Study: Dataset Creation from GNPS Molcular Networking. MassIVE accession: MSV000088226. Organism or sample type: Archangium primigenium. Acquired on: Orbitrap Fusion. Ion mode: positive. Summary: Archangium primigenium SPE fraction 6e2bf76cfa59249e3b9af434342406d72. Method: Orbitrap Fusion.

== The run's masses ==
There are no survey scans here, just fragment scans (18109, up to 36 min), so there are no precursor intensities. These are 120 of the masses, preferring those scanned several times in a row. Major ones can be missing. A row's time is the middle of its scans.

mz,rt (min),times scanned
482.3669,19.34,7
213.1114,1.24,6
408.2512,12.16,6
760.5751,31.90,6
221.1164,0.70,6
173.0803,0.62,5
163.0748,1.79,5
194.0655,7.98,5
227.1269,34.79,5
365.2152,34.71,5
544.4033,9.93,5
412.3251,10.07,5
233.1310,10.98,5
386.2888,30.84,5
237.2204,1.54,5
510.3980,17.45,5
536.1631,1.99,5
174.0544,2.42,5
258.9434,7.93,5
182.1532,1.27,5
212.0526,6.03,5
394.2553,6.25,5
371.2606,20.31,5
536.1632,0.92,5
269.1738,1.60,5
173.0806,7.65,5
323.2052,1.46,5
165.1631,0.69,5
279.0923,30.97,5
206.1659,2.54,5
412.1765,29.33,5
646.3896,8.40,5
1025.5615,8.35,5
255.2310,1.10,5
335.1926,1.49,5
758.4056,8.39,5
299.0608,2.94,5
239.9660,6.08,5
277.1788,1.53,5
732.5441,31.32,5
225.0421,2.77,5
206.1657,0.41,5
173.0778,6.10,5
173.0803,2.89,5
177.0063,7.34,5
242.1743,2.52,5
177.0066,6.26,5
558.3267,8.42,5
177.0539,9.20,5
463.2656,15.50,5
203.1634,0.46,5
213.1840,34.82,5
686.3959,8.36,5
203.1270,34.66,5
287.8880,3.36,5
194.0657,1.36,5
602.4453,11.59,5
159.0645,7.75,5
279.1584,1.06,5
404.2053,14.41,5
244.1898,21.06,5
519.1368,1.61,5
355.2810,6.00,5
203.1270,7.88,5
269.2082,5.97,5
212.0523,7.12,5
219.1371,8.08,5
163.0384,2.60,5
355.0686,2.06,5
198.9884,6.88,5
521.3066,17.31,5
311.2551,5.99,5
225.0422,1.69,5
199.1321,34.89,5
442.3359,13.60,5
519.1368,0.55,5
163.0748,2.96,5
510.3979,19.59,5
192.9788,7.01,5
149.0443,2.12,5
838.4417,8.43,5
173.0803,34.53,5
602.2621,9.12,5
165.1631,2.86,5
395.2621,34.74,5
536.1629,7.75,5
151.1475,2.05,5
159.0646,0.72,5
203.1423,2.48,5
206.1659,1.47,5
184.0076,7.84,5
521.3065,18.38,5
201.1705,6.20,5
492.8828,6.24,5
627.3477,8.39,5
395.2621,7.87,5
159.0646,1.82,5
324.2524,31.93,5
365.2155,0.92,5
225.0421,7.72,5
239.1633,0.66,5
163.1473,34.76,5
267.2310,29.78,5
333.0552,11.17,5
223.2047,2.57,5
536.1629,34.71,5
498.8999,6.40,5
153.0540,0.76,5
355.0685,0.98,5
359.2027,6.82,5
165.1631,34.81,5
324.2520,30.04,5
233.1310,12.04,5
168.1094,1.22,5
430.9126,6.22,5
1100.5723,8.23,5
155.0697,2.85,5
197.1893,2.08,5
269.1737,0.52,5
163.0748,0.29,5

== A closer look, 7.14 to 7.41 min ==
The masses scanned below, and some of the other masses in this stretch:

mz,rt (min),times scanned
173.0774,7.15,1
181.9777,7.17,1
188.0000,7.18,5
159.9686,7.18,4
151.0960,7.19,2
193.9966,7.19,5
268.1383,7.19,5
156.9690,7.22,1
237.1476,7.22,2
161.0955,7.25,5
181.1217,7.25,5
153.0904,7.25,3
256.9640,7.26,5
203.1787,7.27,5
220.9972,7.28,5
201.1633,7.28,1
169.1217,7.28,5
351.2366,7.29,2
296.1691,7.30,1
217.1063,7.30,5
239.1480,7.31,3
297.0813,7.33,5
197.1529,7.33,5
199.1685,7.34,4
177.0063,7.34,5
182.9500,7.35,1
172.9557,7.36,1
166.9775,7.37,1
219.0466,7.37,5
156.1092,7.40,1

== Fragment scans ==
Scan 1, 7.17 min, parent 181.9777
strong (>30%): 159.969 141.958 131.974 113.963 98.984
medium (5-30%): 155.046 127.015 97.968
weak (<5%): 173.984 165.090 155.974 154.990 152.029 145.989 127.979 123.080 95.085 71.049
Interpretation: Likely inorganic or metal-containing ion.

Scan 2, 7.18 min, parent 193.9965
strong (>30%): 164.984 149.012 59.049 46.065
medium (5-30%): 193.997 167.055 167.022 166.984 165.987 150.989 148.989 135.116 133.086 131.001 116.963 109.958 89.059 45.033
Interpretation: Low-mass fragments fit 45.033 C2H5O+.

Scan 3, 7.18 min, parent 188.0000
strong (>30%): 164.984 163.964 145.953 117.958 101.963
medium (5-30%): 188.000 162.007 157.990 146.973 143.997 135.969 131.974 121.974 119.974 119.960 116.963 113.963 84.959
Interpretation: Likely inorganic or metal-containing ion.

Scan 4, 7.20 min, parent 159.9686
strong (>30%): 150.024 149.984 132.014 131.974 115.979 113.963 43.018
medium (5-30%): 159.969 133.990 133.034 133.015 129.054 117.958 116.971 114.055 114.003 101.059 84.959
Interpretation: Likely iron adduct ion: FeC3H6NO3+.

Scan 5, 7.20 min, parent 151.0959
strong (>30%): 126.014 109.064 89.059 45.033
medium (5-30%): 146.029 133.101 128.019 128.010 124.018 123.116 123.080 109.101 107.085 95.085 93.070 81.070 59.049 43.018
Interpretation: Likely formula C6H14O4 ([M+H]+, ion C6H15O4+).

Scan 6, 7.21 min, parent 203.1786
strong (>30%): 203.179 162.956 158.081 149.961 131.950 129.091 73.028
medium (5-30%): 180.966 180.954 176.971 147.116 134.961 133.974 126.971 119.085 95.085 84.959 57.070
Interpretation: Ion formula C15H23+; adduct and structure open. Some main peaks are unassigned, so the spectrum may be mixed.

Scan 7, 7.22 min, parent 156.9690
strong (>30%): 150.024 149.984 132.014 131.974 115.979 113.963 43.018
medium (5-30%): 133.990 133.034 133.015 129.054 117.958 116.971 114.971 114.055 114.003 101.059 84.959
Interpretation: Likely iron adduct ion: FeC3H5N2O2+.

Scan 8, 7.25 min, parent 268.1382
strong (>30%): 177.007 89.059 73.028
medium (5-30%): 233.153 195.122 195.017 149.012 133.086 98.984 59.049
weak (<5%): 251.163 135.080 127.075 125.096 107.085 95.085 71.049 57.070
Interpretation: Likely formula C10H18O7 ([M+NH4]+, ion C10H22NO7+).
Annotated peaks: 57.070 C4H9+ | 59.049 C3H7O+ | 71.049 C4H7O+ (loss of C6H15NO6) | 73.028 C3H5O2+ (loss of C7H17NO5) | 89.059 C4H9O2+ (loss of C6H13NO5) | 107.085 C8H11+ | 125.096 C8H13O+ | 127.075 C7H11O2+ | 195.122 C8H19O5+ (loss of C2H3NO2)

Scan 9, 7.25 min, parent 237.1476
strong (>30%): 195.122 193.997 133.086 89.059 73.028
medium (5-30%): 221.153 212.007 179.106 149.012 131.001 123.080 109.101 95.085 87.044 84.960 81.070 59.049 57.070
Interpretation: Likely formula C14H20O3 ([M+H]+, ion C14H21O3+).
Annotated peaks: 57.070 C4H9+ (loss of C10H12O3) | 59.049 C3H7O+ (loss of C11H14O2) | 73.028 C3H5O2+ (loss of C11H16O) | 81.070 C6H9+ (loss of C8H12O3) | 87.044 C4H7O2+ (loss of C10H14O) | 95.085 C7H11+ (loss of C7H10O3) | 109.101 C8H13+ (loss of C6H8O3) | 123.080 C8H11O+ (loss of C6H10O2) | 179.106 C11H15O2+ (loss of C3H6O)

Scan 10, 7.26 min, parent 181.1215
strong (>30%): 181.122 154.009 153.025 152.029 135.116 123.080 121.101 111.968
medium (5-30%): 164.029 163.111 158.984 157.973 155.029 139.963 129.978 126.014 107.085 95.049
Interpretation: Likely formula C11H16O2 ([M+H]+, ion C11H17O2+).

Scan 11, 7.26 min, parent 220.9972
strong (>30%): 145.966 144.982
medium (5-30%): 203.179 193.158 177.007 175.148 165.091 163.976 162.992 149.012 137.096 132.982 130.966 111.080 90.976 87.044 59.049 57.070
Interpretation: Precursor loses CO2 to 177.007, C2H5NO2 to 145.966.

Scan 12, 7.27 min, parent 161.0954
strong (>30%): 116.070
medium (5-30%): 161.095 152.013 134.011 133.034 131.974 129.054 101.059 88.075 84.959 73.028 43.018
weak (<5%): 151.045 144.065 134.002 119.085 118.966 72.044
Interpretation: Ion formula C11H13O+; adduct and structure open. Another ion of the same compound would help confirm this. Some main peaks are unassigned, so the spectrum may be mixed.

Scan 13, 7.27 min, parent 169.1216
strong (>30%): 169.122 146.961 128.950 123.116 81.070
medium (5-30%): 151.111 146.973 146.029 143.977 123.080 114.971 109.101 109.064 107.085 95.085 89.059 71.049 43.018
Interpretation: Likely formula C10H16O2 ([M+H]+, ion C10H17O2+).
Possible structures for C10H16O2 [M+H]+ (probability): jasmolactone, CC=CCCC1CCCC(=O)O1: 29% | Geranic acid, CC(C)=CCCC(C)=CC(=O)O: 5% | 1,2-campholide, CC12CCC(CC(=O)O1)C2(C)C: 4% | not listed: 62%
Annotated peaks: 43.018 C2H3O+ (loss of C8H14O) | 71.049 C4H7O+ (loss of C6H10O) | 81.070 C6H9+ (loss of C4H8O2) | 95.085 C7H11+ (loss of C3H6O2) | 107.085 C8H11+ (loss of C2H6O2) | 109.064 C7H9O+ (loss of C3H8O) | 109.101 C8H13+ (loss of C2H4O2) | 123.080 C8H11O+ (loss of C2H6O) | 123.116 C9H15+ (loss of CH2O2) | 151.111 C10H15O+ (loss of H2O) | 169.122 C10H17O2+ precursor

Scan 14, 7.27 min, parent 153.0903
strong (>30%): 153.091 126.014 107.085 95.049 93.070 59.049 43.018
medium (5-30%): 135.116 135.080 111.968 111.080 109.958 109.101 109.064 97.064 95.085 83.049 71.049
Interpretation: Likely formula C9H12O2 ([M+H]+, ion C9H13O2+).
Annotated peaks: 43.018 C2H3O+ (loss of C7H10O) | 59.049 C3H7O+ (loss of C6H6O) | 71.049 C4H7O+ (loss of C5H6O) | 83.049 C5H7O+ (loss of C4H6O) | 93.070 C7H9+ (loss of C2H4O2) | 95.049 C6H7O+ (loss of C3H6O) | 95.085 C7H11+ (loss of C2H2O2) | 97.064 C6H9O+ (loss of C3H4O) | 107.085 C8H11+ (loss of CH2O2) | 109.064 C7H9O+ (loss of C2H4O) | 109.101 C8H13+ (loss of CO2) | 111.080 C7H11O+ (loss of C2H2O) | 135.080 C9H11O+ (loss of H2O) | 153.091 C9H13O2+ precursor

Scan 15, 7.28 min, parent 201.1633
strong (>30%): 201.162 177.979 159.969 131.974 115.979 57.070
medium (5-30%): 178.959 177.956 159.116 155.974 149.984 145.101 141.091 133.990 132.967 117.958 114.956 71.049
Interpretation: Best ion formula, uncertain: C15H21+. Some main peaks are unassigned, so the spectrum may be mixed.

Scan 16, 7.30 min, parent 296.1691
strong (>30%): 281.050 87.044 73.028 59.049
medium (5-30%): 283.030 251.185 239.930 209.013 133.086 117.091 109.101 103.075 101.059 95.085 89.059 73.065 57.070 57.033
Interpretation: Likely formula C12H22O7 ([M+NH4]+, ion C12H26NO7+).
Annotated peaks: 57.033 C3H5O+ | 57.070 C4H9+ | 59.049 C3H7O+ | 73.028 C3H5O2+ | 73.065 C4H9O+ | 87.044 C4H7O2+ | 89.059 C4H9O2+ | 95.085 C7H11+ | 101.059 C5H9O2+ (loss of C7H17NO5) | 103.075 C5H11O2+ (loss of C7H15NO5) | 109.101 C8H13+ | 117.091 C6H13O2+ (loss of C6H13NO5)

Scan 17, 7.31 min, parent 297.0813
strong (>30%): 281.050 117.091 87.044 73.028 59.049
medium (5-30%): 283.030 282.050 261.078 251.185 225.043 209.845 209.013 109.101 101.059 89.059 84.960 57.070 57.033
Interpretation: Low-mass fragments fit 101.059 C5H9O2+, 89.059 C4H9O2+, 87.044 C4H7O2+, 73.028 C3H5O2+, 59.049 C3H7O+, 57.070 C4H9+, 57.033 C3H5O+.

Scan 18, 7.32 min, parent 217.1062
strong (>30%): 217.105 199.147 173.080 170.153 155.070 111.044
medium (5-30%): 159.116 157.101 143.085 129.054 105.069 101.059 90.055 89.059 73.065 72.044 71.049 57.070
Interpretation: Best ion formula, uncertain: C10H17O5+.
Annotated peaks: 57.070 C4H9+ (loss of C6H8O5) | 71.049 C4H7O+ (loss of C6H10O4) | 73.065 C4H9O+ (loss of C6H8O4) | 89.059 C4H9O2+ (loss of C6H8O3) | 101.059 C5H9O2+ (loss of C5H8O3) | 105.069 C8H9+ | 111.044 C6H7O2+ (loss of C4H10O3) | 129.054 C6H9O3+ (loss of C4H8O2) | 155.070 C8H11O3+ (loss of C2H6O2) | 173.080 C8H13O4+ (loss of C2H4O) | 217.105 C10H17O5+ precursor

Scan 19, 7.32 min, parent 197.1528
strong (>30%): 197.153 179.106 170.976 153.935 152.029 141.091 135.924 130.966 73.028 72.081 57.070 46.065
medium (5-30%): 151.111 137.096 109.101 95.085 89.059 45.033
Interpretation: Precursor loses C2H6O to 151.111, C4H8 to 141.091. Low-mass fragments fit 151.111 C10H15O+, 141.091 C8H13O2+, 137.096 C9H13O+, 109.101 C8H13+, 95.085 C7H11+, 89.059 C4H9O2+, 73.028 C3H5O2+, 57.070 C4H9+, 46.065 C2H8N+, 45.033 C2H5O+.

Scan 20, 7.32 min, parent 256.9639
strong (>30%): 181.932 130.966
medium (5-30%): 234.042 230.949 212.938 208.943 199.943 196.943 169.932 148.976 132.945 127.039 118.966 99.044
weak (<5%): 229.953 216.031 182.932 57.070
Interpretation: Likely inorganic or metal-containing ion.

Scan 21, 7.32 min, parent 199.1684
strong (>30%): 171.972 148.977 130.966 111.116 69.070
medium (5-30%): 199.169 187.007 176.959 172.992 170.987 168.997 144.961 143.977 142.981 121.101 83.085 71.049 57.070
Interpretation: Ion formula C12H23O2+; adduct and structure open.

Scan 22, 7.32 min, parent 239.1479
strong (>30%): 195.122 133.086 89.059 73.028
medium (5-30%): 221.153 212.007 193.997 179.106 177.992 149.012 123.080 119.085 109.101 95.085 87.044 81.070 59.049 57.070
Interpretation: [M+H]+ of C10H22O6; a weak lead is pentaethylene glycol, OCCOCCOCCOCCOCCO or something close to it. Likely class: Organooxygen compounds.
Possible structures for C10H22O6 [M+H]+ (probability): pentaethylene glycol, OCCOCCOCCOCCOCCO: 41% | not listed: 59%
Annotated peaks: 57.070 C4H9+ (loss of C6H14O6) | 59.049 C3H7O+ (loss of C7H16O5) | 73.028 C3H5O2+ | 81.070 C6H9+ | 87.044 C4H7O2+ | 89.059 C4H9O2+ (loss of C6H14O4) | 95.085 C7H11+ | 109.101 C8H13+ | 119.085 C9H11+ | 123.080 C8H11O+ | 195.122 C8H19O5+ (loss of C2H4O)

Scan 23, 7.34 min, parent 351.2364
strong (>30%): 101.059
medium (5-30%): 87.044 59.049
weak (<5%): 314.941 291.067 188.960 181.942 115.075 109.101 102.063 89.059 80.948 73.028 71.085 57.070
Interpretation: Likely formula C17H34O7 ([M+H]+, ion C17H35O7+).
Annotated peaks: 59.049 C3H7O+ | 73.028 C3H5O2+ | 87.044 C4H7O2+ | 101.059 C5H9O2+

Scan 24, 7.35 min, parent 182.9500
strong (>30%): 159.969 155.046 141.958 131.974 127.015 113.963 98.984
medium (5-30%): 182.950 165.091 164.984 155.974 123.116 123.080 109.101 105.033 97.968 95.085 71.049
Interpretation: Unknown.

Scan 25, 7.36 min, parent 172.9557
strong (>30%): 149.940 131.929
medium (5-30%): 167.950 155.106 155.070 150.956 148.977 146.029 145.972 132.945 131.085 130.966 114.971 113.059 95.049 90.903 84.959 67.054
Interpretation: Unknown.

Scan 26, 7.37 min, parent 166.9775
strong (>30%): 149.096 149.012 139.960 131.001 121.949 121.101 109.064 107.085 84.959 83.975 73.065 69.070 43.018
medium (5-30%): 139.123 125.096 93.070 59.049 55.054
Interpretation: Precursor loses HCl to 131.001.

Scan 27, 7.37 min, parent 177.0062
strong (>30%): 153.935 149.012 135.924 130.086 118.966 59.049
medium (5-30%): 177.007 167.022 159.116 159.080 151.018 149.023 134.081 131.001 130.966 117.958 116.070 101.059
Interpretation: Precursor loses CO to 149.012, CH2O2 to 131.001.

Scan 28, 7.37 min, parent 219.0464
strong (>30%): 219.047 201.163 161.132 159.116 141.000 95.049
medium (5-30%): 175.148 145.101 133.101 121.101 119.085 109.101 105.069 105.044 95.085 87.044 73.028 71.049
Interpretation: C12H10O2S, seen as [M+H]+; assigned to Diphenylsulfone, O=S(=O)(c1ccccc1)c1ccccc1.

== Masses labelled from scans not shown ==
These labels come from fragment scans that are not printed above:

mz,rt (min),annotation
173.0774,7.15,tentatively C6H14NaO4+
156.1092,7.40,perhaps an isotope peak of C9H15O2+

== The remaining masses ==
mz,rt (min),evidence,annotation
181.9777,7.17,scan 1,probably an inorganic or metal-containing ion
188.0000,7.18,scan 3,probably an inorganic or metal-containing ion
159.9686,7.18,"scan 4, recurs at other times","probably an iron adduct ion (perhaps background, or a peak's tail)"
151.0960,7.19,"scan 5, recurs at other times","probably C6H14O4 [M+H]+ (perhaps background, or a peak's tail)"
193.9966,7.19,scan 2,unknown
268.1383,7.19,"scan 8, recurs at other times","probably C10H18O7 [M+NH4]+ (perhaps background, or a peak's tail)"
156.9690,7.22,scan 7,probably an iron adduct ion
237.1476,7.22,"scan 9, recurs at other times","probably C14H20O3 [M+H]+ (perhaps background, or a peak's tail)"
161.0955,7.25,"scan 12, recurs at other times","probably C11H13O+ (the spectrum may be mixed) (perhaps background, or a peak's tail)"
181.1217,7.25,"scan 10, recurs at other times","probably C11H16O2 [M+H]+ (perhaps background, or a peak's tail)"
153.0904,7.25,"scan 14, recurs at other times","probably C9H12O2 [M+H]+ (perhaps background, or a peak's tail)"
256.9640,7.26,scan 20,probably an inorganic or metal-containing ion
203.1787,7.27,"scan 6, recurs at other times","probably C15H23+ (the spectrum may be mixed) (perhaps background, or a peak's tail)"
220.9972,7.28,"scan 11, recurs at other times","unknown (perhaps background, or a peak's tail)"
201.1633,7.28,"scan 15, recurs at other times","tentatively C15H21+ (the spectrum may be mixed) (perhaps background, or a peak's tail)"
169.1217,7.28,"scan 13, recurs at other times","probably C10H16O2 [M+H]+ (perhaps background, or a peak's tail)"
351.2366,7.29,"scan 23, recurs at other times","probably C17H34O7 [M+H]+ (perhaps background, or a peak's tail)"
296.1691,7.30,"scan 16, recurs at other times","probably C12H22O7 [M+NH4]+ (perhaps background, or a peak's tail)"
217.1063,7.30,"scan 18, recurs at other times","tentatively C10H17O5+ (perhaps background, or a peak's tail)"
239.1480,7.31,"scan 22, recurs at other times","tentatively pentaethylene glycol or an isomer, C10H22O6 [M+H]+, usually a lab contaminant (perhaps background, or a peak's tail)"
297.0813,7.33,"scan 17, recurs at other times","unknown (perhaps background, or a peak's tail)"
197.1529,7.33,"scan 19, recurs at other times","unknown (perhaps background, or a peak's tail)"
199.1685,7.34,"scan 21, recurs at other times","probably C12H23O2+ (perhaps background, or a peak's tail)"
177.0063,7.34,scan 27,unknown
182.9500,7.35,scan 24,unknown
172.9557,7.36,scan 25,unknown
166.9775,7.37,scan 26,unknown
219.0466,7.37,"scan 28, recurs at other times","likely Diphenylsulfone, C12H10O2S [M+H]+, usually a lab contaminant (perhaps background, or a peak's tail)"